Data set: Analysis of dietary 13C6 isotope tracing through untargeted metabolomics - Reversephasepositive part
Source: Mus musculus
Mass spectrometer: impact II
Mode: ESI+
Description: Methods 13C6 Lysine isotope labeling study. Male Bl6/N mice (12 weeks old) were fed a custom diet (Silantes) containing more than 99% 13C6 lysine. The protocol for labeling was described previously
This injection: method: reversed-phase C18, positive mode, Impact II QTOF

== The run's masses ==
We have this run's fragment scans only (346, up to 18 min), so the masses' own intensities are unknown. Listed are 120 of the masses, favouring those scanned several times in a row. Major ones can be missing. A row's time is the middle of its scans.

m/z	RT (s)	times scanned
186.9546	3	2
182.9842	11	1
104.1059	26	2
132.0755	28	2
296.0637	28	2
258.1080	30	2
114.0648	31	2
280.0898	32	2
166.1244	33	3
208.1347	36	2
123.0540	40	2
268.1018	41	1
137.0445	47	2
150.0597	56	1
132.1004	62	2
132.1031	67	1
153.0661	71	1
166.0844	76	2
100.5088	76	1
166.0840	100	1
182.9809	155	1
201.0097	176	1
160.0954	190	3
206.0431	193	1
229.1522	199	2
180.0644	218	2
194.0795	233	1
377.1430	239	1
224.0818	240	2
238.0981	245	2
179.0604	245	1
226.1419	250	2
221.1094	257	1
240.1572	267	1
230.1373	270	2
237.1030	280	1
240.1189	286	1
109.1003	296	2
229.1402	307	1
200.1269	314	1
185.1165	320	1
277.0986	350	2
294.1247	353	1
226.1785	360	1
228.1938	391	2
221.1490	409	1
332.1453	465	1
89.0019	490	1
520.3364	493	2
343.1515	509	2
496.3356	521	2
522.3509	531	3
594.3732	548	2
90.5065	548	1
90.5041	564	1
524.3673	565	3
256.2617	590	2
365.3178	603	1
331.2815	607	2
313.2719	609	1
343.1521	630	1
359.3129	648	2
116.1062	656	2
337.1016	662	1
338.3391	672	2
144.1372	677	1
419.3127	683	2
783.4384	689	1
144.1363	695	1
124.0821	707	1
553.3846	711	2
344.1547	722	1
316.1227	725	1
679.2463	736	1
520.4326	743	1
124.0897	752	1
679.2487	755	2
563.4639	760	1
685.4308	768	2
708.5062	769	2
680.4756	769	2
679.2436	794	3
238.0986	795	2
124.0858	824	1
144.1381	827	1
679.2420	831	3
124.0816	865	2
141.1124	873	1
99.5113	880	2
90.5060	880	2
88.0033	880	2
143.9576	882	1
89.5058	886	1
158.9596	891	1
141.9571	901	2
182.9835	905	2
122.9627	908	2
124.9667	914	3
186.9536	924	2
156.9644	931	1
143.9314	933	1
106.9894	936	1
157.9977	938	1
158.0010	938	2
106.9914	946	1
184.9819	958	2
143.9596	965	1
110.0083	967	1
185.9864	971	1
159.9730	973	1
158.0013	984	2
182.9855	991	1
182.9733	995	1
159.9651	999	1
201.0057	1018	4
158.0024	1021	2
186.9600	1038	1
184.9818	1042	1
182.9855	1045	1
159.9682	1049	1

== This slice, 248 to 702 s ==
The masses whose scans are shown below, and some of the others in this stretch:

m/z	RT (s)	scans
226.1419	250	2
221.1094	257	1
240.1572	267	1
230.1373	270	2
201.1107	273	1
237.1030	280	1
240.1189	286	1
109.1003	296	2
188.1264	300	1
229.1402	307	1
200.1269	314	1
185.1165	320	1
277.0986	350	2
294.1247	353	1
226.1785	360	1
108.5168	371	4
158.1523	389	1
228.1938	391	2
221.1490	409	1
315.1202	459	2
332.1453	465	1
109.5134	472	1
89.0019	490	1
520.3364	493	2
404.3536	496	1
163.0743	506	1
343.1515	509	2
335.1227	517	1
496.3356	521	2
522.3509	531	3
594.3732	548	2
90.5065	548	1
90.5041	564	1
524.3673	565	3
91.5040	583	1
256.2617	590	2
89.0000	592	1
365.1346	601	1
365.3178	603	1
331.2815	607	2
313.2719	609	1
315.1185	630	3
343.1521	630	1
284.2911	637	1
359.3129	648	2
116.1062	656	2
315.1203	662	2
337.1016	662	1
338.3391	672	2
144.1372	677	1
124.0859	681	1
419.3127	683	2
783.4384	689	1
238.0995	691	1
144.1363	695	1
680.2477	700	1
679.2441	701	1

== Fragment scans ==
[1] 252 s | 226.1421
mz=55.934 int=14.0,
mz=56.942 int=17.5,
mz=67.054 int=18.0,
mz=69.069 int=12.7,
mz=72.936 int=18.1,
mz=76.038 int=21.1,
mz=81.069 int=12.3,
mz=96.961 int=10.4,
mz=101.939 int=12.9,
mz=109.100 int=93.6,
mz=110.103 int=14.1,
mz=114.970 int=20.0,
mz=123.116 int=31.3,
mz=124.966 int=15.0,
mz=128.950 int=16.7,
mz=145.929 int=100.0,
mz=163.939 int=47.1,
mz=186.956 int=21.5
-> Ion formula probably C12H20NO3+. The call may need more than this one scan. Some main peaks are unassigned, so the spectrum may be mixed.

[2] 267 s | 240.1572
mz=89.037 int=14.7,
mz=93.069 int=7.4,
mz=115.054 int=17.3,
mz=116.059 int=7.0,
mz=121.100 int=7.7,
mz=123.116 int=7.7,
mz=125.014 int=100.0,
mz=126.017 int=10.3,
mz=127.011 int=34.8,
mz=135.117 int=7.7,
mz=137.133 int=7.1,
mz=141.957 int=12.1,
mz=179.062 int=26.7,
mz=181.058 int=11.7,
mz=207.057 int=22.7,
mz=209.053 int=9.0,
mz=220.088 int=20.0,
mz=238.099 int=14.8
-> No confident formula. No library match.

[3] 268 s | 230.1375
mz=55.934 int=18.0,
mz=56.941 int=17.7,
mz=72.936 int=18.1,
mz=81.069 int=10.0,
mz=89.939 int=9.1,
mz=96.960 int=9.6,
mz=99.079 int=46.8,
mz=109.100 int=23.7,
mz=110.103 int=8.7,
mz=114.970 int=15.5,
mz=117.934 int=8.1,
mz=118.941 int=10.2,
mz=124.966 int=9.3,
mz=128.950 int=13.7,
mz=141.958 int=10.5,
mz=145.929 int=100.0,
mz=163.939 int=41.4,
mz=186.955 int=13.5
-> The ion is C11H20NO4+. Some main peaks are unassigned, so the spectrum may be mixed.

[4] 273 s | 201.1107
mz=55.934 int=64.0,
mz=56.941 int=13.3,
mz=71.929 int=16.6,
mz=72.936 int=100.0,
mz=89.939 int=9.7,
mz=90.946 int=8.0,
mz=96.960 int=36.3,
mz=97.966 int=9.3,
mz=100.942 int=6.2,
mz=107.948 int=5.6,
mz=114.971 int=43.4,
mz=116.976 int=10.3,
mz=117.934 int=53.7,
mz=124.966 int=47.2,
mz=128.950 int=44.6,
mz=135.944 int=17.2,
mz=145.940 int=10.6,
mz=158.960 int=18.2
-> Ion formula probably C10H17O4+. This ion alone may not settle the call. Some main peaks are unassigned, so the spectrum may be mixed.

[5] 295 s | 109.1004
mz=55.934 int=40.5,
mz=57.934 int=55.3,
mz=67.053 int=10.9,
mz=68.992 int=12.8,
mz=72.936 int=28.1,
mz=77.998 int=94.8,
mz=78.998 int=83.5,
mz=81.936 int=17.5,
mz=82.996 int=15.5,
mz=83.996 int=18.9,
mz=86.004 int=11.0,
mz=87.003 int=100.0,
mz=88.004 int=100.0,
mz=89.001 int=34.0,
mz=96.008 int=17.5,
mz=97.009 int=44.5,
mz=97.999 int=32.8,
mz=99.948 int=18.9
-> Ion formula probably C8H13+. The call may need more than this one scan. Some main peaks are unassigned, so the spectrum may be mixed.

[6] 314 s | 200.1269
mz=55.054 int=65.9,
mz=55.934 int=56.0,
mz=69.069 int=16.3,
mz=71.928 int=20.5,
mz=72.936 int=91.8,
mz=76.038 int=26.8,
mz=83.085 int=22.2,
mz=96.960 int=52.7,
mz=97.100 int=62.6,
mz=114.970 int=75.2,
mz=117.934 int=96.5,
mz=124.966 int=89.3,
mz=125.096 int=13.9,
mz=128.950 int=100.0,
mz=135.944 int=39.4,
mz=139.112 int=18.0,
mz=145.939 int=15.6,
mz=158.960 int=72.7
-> C10H18NO3+; most likely C10H17NO3 as [M+H]+. No structure assigned. Some main peaks are unassigned, so the spectrum may be mixed.

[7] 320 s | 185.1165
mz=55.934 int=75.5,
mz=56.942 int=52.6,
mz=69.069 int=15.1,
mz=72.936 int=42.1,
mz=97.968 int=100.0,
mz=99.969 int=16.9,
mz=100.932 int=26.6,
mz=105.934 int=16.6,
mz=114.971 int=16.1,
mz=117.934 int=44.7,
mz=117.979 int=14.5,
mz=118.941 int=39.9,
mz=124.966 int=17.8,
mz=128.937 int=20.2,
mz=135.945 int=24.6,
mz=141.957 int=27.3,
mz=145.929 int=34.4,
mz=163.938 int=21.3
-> Ion formula probably C10H17O3+. The call may need more than this one scan. Some main peaks are unassigned, so the spectrum may be mixed.

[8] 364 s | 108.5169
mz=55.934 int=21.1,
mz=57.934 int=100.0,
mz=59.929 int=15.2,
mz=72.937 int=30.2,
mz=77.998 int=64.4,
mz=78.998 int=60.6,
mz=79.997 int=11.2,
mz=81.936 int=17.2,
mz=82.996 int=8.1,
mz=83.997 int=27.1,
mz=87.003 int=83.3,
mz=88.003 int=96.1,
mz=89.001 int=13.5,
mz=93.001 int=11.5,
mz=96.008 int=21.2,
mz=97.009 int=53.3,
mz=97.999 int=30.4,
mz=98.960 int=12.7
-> Reads as inorganic or metal-containing ion. A better scan would help confirm this.

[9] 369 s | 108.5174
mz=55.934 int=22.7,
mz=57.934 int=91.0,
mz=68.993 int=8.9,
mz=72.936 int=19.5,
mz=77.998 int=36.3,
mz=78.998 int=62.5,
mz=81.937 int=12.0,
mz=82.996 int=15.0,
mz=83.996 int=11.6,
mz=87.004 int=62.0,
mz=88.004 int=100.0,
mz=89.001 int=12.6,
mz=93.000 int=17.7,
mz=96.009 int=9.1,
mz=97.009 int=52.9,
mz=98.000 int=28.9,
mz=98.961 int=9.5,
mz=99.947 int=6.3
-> Reads as inorganic or metal-containing ion. A better scan would help confirm this.

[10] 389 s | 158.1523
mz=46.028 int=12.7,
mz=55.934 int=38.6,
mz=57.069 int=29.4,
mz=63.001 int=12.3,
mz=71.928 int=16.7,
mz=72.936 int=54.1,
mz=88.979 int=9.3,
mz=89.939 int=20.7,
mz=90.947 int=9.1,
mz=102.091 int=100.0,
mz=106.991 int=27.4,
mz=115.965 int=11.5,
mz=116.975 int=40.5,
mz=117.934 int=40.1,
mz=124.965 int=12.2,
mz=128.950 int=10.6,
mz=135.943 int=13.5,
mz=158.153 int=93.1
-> Ion formula probably C9H20NO+. The call may need more than this one scan. Some main peaks are unassigned, so the spectrum may be mixed.

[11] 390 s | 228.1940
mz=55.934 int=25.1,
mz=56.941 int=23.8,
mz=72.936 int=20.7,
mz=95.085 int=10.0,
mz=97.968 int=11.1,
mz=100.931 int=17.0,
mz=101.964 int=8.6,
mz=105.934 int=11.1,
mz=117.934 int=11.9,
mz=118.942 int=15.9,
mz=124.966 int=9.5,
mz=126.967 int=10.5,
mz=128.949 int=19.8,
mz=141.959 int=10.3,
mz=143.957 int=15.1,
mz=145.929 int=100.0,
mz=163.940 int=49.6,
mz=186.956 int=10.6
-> Reads as inorganic or metal-containing ion.

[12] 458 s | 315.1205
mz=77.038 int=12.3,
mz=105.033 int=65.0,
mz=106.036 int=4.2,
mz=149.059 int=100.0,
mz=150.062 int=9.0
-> Likely Diethylene glycol dibenzoate, O=C(OCCOCCOC(=O)c1ccccc1)c1ccccc1 or a close isomer (C18H18O5, [M+H]+).
Peaks:
- 149.059 C9H9O2+
- 105.033 C7H5O+
- 77.038 C6H5+
Possible structures for C18H18O5 [M+H]+ (probability):
- Diethylene glycol dibenzoate, O=C(OCCOCCOC(=O)c1ccccc1)c1ccccc1: 42%
- none of these: 58%

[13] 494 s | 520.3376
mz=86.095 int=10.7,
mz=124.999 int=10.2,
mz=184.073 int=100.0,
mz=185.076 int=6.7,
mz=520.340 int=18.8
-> Probably LPC 18:2, C26H50NO7P, as [M+H]+.
Peaks:
- 520.340 precursor
- 184.073 C5H15NO4P+
- 124.999 C2H6O4P+
- 86.095 C5H12N+

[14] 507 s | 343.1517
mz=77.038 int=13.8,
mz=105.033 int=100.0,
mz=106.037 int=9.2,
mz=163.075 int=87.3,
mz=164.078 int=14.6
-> Likely Di(propylene glycol) dibenzoate, CC(COCC(C)OC(=O)c1ccccc1)OC(=O)c1ccccc1 or a close isomer (C20H22O5, [M+H]+). Class: Benzene and substituted derivatives.
Peaks:
- 163.075 C10H11O2+
- 105.033 C7H5O+
- 77.038 C6H5+
Possible structures for C20H22O5 [M+H]+ (probability):
- Di(propylene glycol) dibenzoate, CC(COCC(C)OC(=O)c1ccccc1)OC(=O)c1ccccc1: 30%
- 2-(2-benzoyloxypropoxy)propyl benzoate, CC(COC(=O)c1ccccc1)OCC(C)OC(=O)c1ccccc1: 11%
- 3-(3-benzoyloxypropoxy)propyl benzoate, O=C(OCCCOCCCOC(=O)c1ccccc1)c1ccccc1: 10%
- 2-(1-benzoyloxypropan-2-yloxy)propyl benzoate, CC(COC(=O)c1ccccc1)OC(C)COC(=O)c1ccccc1: 9%
- none of these: 40%

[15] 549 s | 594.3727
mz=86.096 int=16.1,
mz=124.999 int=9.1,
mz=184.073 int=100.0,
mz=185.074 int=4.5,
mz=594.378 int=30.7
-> Tentatively the lipid PC 21:1;O (C29H56NO9P, [M+H]+).
Peaks:
- 594.378 precursor
- 184.073 C5H15NO4P+
- 124.999 C2H6O4P+
- 86.096 C5H12N+

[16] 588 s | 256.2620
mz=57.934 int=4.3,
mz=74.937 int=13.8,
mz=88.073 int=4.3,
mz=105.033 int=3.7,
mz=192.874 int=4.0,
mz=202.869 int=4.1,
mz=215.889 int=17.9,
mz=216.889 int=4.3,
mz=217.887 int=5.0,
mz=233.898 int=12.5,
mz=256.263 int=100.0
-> Ion formula probably C16H34NO+.

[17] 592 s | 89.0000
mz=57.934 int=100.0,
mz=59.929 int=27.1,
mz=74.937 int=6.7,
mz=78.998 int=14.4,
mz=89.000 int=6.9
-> Reads as inorganic or metal-containing ion.

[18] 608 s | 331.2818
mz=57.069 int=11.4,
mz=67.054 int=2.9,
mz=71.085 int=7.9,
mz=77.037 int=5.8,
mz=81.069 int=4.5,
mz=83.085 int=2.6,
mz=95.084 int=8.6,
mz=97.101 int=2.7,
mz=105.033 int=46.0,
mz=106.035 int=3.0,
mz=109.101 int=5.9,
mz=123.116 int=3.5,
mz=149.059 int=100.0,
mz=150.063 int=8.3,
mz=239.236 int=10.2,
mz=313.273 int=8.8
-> The ion is C19H39O4+.

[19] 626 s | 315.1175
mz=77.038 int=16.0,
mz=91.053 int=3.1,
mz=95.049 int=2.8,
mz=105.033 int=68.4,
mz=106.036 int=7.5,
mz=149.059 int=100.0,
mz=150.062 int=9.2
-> No confident formula. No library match.

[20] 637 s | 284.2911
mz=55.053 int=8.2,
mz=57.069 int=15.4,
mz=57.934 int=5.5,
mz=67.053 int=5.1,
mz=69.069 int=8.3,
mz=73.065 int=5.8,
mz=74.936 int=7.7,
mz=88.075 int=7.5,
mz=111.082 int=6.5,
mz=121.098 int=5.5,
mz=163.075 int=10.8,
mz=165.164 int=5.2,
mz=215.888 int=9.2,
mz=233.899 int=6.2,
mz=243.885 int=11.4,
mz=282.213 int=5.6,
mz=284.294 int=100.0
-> The ion is C18H38NO+. A better scan would help confirm this.

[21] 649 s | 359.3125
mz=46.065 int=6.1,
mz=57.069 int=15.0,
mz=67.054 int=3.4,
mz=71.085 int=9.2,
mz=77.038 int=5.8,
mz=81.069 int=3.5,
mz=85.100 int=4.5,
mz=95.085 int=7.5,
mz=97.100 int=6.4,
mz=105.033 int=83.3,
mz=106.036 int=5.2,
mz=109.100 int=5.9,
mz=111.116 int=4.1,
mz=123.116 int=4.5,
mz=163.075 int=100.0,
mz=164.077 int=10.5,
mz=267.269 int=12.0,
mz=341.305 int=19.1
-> The ion is C21H43O4+.

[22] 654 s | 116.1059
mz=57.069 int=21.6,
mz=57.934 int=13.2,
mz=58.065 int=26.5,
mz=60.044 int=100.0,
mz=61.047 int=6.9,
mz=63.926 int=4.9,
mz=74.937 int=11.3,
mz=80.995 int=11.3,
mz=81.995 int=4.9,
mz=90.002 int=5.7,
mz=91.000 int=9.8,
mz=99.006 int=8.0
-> The ion is C6H14NO+. A better scan would help confirm this.
Peaks:
- 60.044 C2H6NO+ loss of C4H8
- 58.065 C3H8N+ loss of C3H6O
- 57.069 C4H9+ loss of C2H5NO

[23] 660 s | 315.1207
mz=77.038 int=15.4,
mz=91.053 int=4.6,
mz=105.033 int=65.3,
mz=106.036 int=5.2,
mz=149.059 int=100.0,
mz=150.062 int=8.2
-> Likely Diethylene glycol dibenzoate, O=C(OCCOCCOC(=O)c1ccccc1)c1ccccc1 or a close isomer (C18H18O5, [M+H]+).
Peaks:
- 149.059 C9H9O2+
- 105.033 C7H5O+
- 91.053 C7H7+
- 77.038 C6H5+
Possible structures for C18H18O5 [M+H]+ (probability):
- Diethylene glycol dibenzoate, O=C(OCCOCCOC(=O)c1ccccc1)c1ccccc1: 49%
- none of these: 51%

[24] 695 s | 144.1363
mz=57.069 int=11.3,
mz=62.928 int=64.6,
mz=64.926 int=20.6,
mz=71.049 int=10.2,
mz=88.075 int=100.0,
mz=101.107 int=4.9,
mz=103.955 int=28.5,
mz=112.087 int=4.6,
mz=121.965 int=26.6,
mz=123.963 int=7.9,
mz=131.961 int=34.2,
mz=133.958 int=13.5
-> C8H18NO+; most likely C8H17NO as [M+H]+. No structure assigned. Some main peaks are unassigned, so the spectrum may be mixed.

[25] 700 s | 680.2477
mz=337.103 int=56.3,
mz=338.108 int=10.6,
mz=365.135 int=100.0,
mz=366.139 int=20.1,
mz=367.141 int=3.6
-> Tentative formulas, best first: C25H47NO18P+, score 0.23; C32H42NO15+, score 0.10. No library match.

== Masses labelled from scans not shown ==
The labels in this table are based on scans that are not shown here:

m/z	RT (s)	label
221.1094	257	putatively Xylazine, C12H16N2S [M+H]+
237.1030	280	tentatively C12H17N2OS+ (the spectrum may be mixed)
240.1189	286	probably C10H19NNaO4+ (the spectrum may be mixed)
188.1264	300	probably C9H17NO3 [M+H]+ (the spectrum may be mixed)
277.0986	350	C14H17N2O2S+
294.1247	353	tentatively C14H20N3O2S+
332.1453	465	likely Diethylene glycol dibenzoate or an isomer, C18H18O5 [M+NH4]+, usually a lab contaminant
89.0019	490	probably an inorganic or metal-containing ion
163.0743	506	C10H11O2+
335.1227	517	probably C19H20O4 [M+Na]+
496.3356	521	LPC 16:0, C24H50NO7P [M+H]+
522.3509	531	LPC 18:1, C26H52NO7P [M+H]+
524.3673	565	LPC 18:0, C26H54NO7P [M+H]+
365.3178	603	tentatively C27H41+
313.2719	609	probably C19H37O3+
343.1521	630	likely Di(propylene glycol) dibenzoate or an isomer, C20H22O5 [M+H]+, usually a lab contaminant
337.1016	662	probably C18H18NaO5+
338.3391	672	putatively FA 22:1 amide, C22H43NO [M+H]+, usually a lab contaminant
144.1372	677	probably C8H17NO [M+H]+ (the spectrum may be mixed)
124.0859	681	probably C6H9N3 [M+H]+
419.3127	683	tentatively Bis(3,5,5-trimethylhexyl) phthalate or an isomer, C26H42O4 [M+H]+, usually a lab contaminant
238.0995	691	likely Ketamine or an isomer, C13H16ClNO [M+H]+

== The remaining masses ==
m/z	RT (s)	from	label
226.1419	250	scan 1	tentatively C12H20NO3+ (the spectrum may be mixed)
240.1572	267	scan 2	no label
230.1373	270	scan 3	probably C11H20NO4+ (the spectrum may be mixed)
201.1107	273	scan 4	tentatively C10H17O4+ (the spectrum may be mixed)
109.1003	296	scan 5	tentatively C8H13+ (the spectrum may be mixed)
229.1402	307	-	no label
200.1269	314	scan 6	probably C10H17NO3 [M+H]+ (the spectrum may be mixed)
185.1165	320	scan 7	tentatively C10H17O3+ (the spectrum may be mixed)
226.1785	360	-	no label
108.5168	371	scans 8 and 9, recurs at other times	probably an inorganic or metal-containing ion (perhaps background, or a peak's tail)
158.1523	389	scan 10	tentatively C9H20NO+ (the spectrum may be mixed)
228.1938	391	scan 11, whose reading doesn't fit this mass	no label
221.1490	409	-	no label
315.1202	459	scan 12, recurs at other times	likely Diethylene glycol dibenzoate or an isomer, C18H18O5 [M+H]+, usually a lab contaminant (perhaps background, or a peak's tail)
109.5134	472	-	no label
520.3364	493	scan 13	likely LPC 18:2, C26H50NO7P [M+H]+
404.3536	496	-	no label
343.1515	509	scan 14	likely Di(propylene glycol) dibenzoate or an isomer, C20H22O5 [M+H]+, usually a lab contaminant
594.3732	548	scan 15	tentatively PC 21:1;O, C29H56NO9P [M+H]+
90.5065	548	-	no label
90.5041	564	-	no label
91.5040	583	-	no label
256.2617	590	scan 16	tentatively C16H34NO+
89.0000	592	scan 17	probably an inorganic or metal-containing ion
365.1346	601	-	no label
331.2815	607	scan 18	probably C19H39O4+
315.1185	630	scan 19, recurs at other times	no label (perhaps background, or a peak's tail)
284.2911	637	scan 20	probably C18H38NO+
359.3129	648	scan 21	probably C21H43O4+
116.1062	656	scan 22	probably C6H14NO+
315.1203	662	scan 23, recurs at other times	likely Diethylene glycol dibenzoate or an isomer, C18H18O5 [M+H]+, usually a lab contaminant (perhaps background, or a peak's tail)
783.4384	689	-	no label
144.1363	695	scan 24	probably C8H17NO [M+H]+ (the spectrum may be mixed)
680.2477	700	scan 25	no label
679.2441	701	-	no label